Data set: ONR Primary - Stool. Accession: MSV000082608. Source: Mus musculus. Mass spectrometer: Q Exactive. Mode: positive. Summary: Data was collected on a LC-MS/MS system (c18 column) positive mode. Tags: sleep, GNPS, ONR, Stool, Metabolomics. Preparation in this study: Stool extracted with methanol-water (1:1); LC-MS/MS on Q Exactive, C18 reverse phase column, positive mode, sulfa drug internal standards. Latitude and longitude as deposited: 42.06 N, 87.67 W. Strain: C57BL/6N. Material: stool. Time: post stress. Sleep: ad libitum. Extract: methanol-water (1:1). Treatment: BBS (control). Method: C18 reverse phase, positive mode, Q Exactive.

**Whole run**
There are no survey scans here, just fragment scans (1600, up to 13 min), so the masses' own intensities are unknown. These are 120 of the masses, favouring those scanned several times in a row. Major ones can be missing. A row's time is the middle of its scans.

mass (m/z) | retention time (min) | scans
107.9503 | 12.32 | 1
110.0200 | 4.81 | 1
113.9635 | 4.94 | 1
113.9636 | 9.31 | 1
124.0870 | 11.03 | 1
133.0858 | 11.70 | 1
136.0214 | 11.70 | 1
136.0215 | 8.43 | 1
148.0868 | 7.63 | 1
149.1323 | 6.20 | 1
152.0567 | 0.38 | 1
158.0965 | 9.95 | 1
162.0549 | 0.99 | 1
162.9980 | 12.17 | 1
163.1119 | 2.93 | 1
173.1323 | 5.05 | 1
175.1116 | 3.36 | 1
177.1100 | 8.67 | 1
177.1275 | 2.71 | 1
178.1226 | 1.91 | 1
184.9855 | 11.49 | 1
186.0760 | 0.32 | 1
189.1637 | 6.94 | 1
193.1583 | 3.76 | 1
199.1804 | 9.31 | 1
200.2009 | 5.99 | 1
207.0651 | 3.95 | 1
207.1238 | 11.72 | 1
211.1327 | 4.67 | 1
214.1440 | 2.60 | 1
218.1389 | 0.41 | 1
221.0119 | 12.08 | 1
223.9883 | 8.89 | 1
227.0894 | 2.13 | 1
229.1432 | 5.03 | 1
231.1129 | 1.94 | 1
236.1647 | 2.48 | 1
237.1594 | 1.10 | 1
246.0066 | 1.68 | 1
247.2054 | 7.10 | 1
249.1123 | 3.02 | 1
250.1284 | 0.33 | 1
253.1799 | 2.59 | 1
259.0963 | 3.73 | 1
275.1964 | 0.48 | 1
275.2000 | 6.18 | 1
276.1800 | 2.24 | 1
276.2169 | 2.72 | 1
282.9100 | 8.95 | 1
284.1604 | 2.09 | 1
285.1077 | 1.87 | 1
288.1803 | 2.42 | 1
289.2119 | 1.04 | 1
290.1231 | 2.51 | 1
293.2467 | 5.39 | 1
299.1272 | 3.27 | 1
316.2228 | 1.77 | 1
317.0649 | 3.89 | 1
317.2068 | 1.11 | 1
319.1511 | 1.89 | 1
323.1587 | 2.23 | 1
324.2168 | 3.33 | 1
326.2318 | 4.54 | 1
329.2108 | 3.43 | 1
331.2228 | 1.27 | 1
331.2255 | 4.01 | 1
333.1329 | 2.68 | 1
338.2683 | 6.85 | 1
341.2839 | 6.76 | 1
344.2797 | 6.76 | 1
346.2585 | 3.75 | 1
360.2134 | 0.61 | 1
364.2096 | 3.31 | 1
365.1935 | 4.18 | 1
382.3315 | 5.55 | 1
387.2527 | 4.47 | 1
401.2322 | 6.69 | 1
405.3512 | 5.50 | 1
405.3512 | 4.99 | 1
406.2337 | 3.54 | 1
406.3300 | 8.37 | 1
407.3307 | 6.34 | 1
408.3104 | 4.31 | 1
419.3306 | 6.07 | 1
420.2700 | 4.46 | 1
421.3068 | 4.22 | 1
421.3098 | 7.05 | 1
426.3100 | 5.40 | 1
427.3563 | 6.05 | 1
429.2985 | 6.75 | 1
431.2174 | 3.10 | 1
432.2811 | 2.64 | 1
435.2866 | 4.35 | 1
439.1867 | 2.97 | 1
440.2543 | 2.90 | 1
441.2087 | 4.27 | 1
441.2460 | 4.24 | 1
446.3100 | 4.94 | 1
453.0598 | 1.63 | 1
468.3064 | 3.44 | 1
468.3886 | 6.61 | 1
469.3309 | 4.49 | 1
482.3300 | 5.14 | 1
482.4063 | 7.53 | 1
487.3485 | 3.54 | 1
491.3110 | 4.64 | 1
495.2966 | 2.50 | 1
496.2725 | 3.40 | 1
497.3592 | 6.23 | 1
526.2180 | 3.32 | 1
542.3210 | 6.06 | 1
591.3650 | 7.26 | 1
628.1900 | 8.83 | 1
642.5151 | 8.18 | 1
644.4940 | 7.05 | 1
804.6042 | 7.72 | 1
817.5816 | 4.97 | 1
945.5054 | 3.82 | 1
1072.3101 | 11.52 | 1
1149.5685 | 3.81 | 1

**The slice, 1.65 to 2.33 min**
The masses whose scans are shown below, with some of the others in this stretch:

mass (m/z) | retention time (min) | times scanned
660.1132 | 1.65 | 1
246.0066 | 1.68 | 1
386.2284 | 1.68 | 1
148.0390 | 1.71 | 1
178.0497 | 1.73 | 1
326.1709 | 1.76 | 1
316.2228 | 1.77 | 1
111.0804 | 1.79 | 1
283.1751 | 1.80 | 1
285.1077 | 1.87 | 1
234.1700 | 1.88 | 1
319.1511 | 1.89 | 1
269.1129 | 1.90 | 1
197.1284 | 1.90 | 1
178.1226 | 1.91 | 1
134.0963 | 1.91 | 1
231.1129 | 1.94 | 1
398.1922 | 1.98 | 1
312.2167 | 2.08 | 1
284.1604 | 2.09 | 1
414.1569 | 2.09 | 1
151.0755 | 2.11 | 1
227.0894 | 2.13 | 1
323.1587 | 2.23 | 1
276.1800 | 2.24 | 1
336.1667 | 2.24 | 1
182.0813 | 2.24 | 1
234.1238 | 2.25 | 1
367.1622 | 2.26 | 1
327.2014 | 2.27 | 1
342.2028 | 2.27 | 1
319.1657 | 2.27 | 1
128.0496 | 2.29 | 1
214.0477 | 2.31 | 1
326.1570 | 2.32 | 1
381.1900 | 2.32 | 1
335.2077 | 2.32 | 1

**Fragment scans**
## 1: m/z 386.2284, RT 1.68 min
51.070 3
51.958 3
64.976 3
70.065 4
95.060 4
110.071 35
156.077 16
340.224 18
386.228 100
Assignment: Tentative composition C18H32N3O6+. (p = 0.89). Likely class: Carboxylic acids and derivatives.
Annotated peaks: 70.065 = C4H8N+ | 95.060 = C5H7N2+ | 110.071 = C5H8N3+ | 156.077 = C6H10N3O2+ | 340.224 = C17H30N3O4+ loss of CH2O2 | 386.228 = C18H32N3O6+ (precursor)

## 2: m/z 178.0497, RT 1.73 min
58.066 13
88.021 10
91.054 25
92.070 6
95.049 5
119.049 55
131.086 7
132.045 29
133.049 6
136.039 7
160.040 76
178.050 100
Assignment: Composition C9H8NO3+; not identified further. (p = 0.99).
Annotated peaks: 91.054 = C7H7+ loss of C2HNO3 | 95.049 = C6H7O+ loss of C3HNO2 | 119.049 = C8H7O+ loss of CHNO2 | 132.045 = C8H6NO+ loss of CH2O2 | 136.039 = C7H6NO2+ loss of C2H2O | 160.040 = C9H6NO2+ loss of H2O | 178.050 = C9H8NO3+ (precursor)

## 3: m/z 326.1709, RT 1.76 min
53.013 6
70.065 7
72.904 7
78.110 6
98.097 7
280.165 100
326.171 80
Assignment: Tentative composition C15H24N3O5+. (p = 0.71).
Structure candidates for C15H23N3O5 [M+H]+, most likely first: CC(C)CC(NC(=O)CN1C(=O)NC(C)(C2CC2)C1=O)C(=O)O, p=0.04 | CCC1CCC2(CC1)NC(=O)N(CC(=O)NC(C)C(=O)O)C2=O, p=0.03 | CC1NC(=O)C(C)OC(=O)C(C)(C)NC(=O)C2CCCN2C1=O (in silico), p=0.03 | not listed, p=0.90
Annotated peaks: 53.013 = C2HN2+ | 70.065 = C4H8N+ | 98.097 = C6H12N+ | 280.165 = C14H22N3O3+ loss of CH2O2 | 326.171 = C15H24N3O5+ (precursor)

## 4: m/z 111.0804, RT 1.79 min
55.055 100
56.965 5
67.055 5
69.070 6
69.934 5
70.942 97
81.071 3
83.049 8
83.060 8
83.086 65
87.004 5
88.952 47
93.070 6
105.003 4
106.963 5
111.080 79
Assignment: Composition C7H11O+; not identified further. (p = 1.00).
Annotated peaks: 55.055 = C4H7+ loss of C3H4O | 67.055 = C5H7+ loss of C2H4O | 69.070 = C5H9+ loss of C2H2O | 83.049 = C5H7O+ loss of C2H4 | 83.086 = C6H11+ loss of CO | 93.070 = C7H9+ loss of H2O | 111.080 = C7H11O+ (precursor)

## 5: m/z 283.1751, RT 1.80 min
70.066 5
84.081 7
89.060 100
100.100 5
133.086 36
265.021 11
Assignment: Hexaethylene glycol, OCCOCCOCCOCCOCCOCCO; C12H26O7, [M+H]+. No standard was run. (p = 0.93). Likely class: Organooxygen compounds.
Structure candidates for C12H26O7 [M+H]+, most likely first: Hexaethylene glycol, OCCOCCOCCOCCOCCOCCO, p=0.93 | not listed, p=0.07
Annotated peaks: 89.060 = C4H9O2+ (*CCOCCO) | 133.086 = C6H13O3+ (*CCOCCOCCO)

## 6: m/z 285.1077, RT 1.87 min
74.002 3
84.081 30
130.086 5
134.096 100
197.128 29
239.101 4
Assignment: C12H17N2O6+ fits the precursor's mass; [M+H]+ of C12H16N2O6. Structure not assigned.
Annotated peaks: 84.081 = C5H10N+ | 130.086 = C6H12NO2+ | 134.096 = C9H12N+ | 197.128 = C10H17N2O2+ loss of C2O4

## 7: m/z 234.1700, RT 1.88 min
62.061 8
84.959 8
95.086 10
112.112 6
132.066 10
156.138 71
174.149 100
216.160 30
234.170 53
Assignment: Ion C11H24NO4+, likely [M+H]+ of C11H23NO4; structure open. (p = 0.99).
Structure candidates for C11H23NO4 [M+H]+, most likely first: CCCCCC(O)C(CC(=O)O)NCCO (in silico), p=0.10 | not listed, p=0.90
Annotated peaks: 62.061 = C2H8NO+ | 95.086 = C7H11+ | 112.112 = C7H14N+ | 132.066 = C5H10NO3+ | 156.138 = C9H18NO+ loss of C2H6O3 | 174.149 = C9H20NO2+ loss of C2H4O2 | 216.160 = C11H22NO3+ loss of H2O | 234.170 = C11H24NO4+ (precursor)

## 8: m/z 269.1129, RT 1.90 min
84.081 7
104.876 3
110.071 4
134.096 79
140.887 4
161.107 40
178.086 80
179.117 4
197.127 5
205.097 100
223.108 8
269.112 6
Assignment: Ion C12H17N2O5+, likely [M+H]+ of C12H16N2O5; structure open. (p = 0.98). Likely class: Carboxylic acids and derivatives.
Structure candidates for C12H16N2O5 [M+H]+, most likely first: NC(CCCCn1c(C=O)ccc1C(=O)O)C(=O)O (in silico), p=0.18 | not listed, p=0.82
Annotated peaks: 84.081 = C5H10N+ | 134.096 = C9H12N+ | 161.107 = C10H13N2+ | 178.086 = C10H12NO2+ loss of C2H5NO3 | 179.117 = C10H15N2O+ loss of C2H2O4 | 205.097 = C11H13N2O2+ loss of CH2O2 + H2O | 223.108 = C11H15N2O3+ loss of CH2O2 | 269.112 = C12H17N2O5+ (precursor)

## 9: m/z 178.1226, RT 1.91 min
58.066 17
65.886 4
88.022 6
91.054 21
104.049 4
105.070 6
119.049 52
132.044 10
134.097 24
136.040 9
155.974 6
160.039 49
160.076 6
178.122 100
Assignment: Ion C11H16NO+, likely [M+H]+ of C11H15NO; structure open. (p = 0.91).
Annotated peaks: 58.066 = C3H8N+ | 91.054 = C7H7+ loss of C4H9NO | 104.049 = C7H6N+ loss of C4H10O | 105.070 = C8H9+ loss of C3H7NO | 119.049 = C8H7O+ loss of C3H9N | 134.097 = C9H12N+ loss of C2H4O | 178.122 = C11H16NO+ (precursor)

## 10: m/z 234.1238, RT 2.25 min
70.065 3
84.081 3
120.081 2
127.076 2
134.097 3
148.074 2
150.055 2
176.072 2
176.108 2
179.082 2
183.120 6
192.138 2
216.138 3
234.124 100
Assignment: Composition C12H16N3O2+; not identified further. A better scan would help confirm this. (p = 0.95).
Annotated peaks: 70.065 = C4H8N+ | 84.081 = C5H10N+ | 120.081 = C8H10N+ | 127.076 = C7H11O2+ | 134.097 = C9H12N+ | 150.055 = C8H8NO2+ loss of C4H8N2 | 176.108 = C11H14NO+ loss of CH2N2O | 179.082 = C9H11N2O2+ loss of C3H5N | 234.124 = C12H16N3O2+ (precursor)

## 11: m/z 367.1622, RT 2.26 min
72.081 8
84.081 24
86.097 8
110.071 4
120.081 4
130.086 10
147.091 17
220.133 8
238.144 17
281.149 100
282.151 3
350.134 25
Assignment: Tentative composition C16H23N4O6+. A better scan would help confirm this. (p = 0.79).
Annotated peaks: 72.081 = C4H10N+ | 84.081 = C5H10N+ | 86.097 = C5H12N+ | 130.086 = C6H12NO2+ | 147.091 = C9H11N2+ | 220.133 = C13H18NO2+ | 238.144 = C13H20NO3+ | 281.149 = C14H21N2O4+ loss of C2H2N2O2 | 350.134 = C16H20N3O6+ loss of NH3

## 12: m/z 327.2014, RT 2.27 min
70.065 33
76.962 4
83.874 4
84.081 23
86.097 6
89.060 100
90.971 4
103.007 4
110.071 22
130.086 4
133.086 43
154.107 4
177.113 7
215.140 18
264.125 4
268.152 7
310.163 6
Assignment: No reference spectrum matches. No formula scored well. Low-mass fragments fit 133.086 C6H13O3+, 110.071 C5H8N3+, 89.060 C4H9O2+, 86.097 C5H12N+, 84.081 C5H10N+, 70.065 C4H8N+.

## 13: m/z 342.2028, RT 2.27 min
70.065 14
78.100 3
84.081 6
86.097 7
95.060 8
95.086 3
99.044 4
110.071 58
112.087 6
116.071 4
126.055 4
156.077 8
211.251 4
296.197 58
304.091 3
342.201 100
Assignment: Ion C16H28N3O5+, likely [M+H]+ of C16H27N3O5; structure open. (p = 0.86). Likely class: Carboxylic acids and derivatives.
Structure candidates for C16H27N3O5 [M+H]+, most likely first: O=C(CC(O)CCCCCCCO)NC(Cc1cnc[nH]1)C(=O)O (in silico), p=0.16 | not listed, p=0.84
Annotated peaks: 70.065 = C4H8N+ | 84.081 = C5H10N+ | 86.097 = C5H12N+ | 95.060 = C5H7N2+ | 95.086 = C7H11+ | 99.044 = C5H7O2+ | 110.071 = C5H8N3+ | 112.087 = C5H10N3+ | 116.071 = C5H10NO2+ | 126.055 = C6H8NO2+ | 156.077 = C6H10N3O2+ | 296.197 = C15H26N3O3+ loss of CH2O2 | 342.201 = C16H28N3O5+ (precursor)

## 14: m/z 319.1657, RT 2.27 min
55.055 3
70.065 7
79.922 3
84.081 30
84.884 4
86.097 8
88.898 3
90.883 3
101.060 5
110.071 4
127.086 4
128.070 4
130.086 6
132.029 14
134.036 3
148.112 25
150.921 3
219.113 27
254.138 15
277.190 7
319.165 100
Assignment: Tentative composition C17H23N2O4+. A better scan would help confirm this. (p = 0.68).
Annotated peaks: 55.055 = C4H7+ | 70.065 = C4H8N+ | 84.081 = C5H10N+ | 86.097 = C5H12N+ | 101.060 = C5H9O2+ | 127.086 = C6H11N2O+ | 128.070 = C6H10NO2+ | 130.086 = C6H12NO2+ | 132.029 = C4H6NO4+ | 148.112 = C10H14N+ | 219.113 = C12H15N2O2+ | 254.138 = C13H20NO4+ loss of C4H3N | 319.165 = C17H23N2O4+ (precursor)

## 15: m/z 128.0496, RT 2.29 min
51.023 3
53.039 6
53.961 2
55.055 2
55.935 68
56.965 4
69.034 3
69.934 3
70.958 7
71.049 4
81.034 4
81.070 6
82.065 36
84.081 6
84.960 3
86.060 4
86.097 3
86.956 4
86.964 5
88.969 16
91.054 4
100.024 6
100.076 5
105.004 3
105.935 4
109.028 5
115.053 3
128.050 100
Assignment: Composition C9H6N+; not identified further. Another ion of the same compound would help confirm this.

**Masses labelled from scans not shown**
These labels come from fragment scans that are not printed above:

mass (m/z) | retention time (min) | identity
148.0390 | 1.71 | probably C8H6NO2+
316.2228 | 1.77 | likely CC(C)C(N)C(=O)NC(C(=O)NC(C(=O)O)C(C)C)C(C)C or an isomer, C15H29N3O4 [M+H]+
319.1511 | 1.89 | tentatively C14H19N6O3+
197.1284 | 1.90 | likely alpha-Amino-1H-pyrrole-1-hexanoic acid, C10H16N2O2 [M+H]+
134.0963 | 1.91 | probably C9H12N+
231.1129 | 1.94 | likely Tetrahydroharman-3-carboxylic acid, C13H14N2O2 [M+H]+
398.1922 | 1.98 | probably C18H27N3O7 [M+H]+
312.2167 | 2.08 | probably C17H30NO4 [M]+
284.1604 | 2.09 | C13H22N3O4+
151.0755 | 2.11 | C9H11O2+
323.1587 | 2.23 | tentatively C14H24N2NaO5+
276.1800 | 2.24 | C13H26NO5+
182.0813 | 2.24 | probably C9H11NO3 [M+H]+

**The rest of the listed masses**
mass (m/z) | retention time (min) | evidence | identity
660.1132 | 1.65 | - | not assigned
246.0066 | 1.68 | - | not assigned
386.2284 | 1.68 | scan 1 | tentatively C18H32N3O6+
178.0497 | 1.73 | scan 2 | C9H8NO3+
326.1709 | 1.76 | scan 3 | tentatively C15H24N3O5+
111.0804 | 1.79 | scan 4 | C7H11O+
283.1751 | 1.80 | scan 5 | Hexaethylene glycol, C12H26O7 [M+H]+, usually a lab contaminant
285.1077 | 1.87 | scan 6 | probably C12H16N2O6 [M+H]+
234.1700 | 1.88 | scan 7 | probably C11H23NO4 [M+H]+
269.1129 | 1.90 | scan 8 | probably C12H16N2O5 [M+H]+
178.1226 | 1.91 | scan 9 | probably C11H15NO [M+H]+
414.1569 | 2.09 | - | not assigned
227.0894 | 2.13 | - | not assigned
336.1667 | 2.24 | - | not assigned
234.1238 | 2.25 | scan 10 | probably C12H16N3O2+
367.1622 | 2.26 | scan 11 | tentatively C16H23N4O6+
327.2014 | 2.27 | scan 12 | not assigned
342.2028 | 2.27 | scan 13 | probably C16H27N3O5 [M+H]+
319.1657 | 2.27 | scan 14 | tentatively C17H23N2O4+
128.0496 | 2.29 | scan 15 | probably C9H6N+
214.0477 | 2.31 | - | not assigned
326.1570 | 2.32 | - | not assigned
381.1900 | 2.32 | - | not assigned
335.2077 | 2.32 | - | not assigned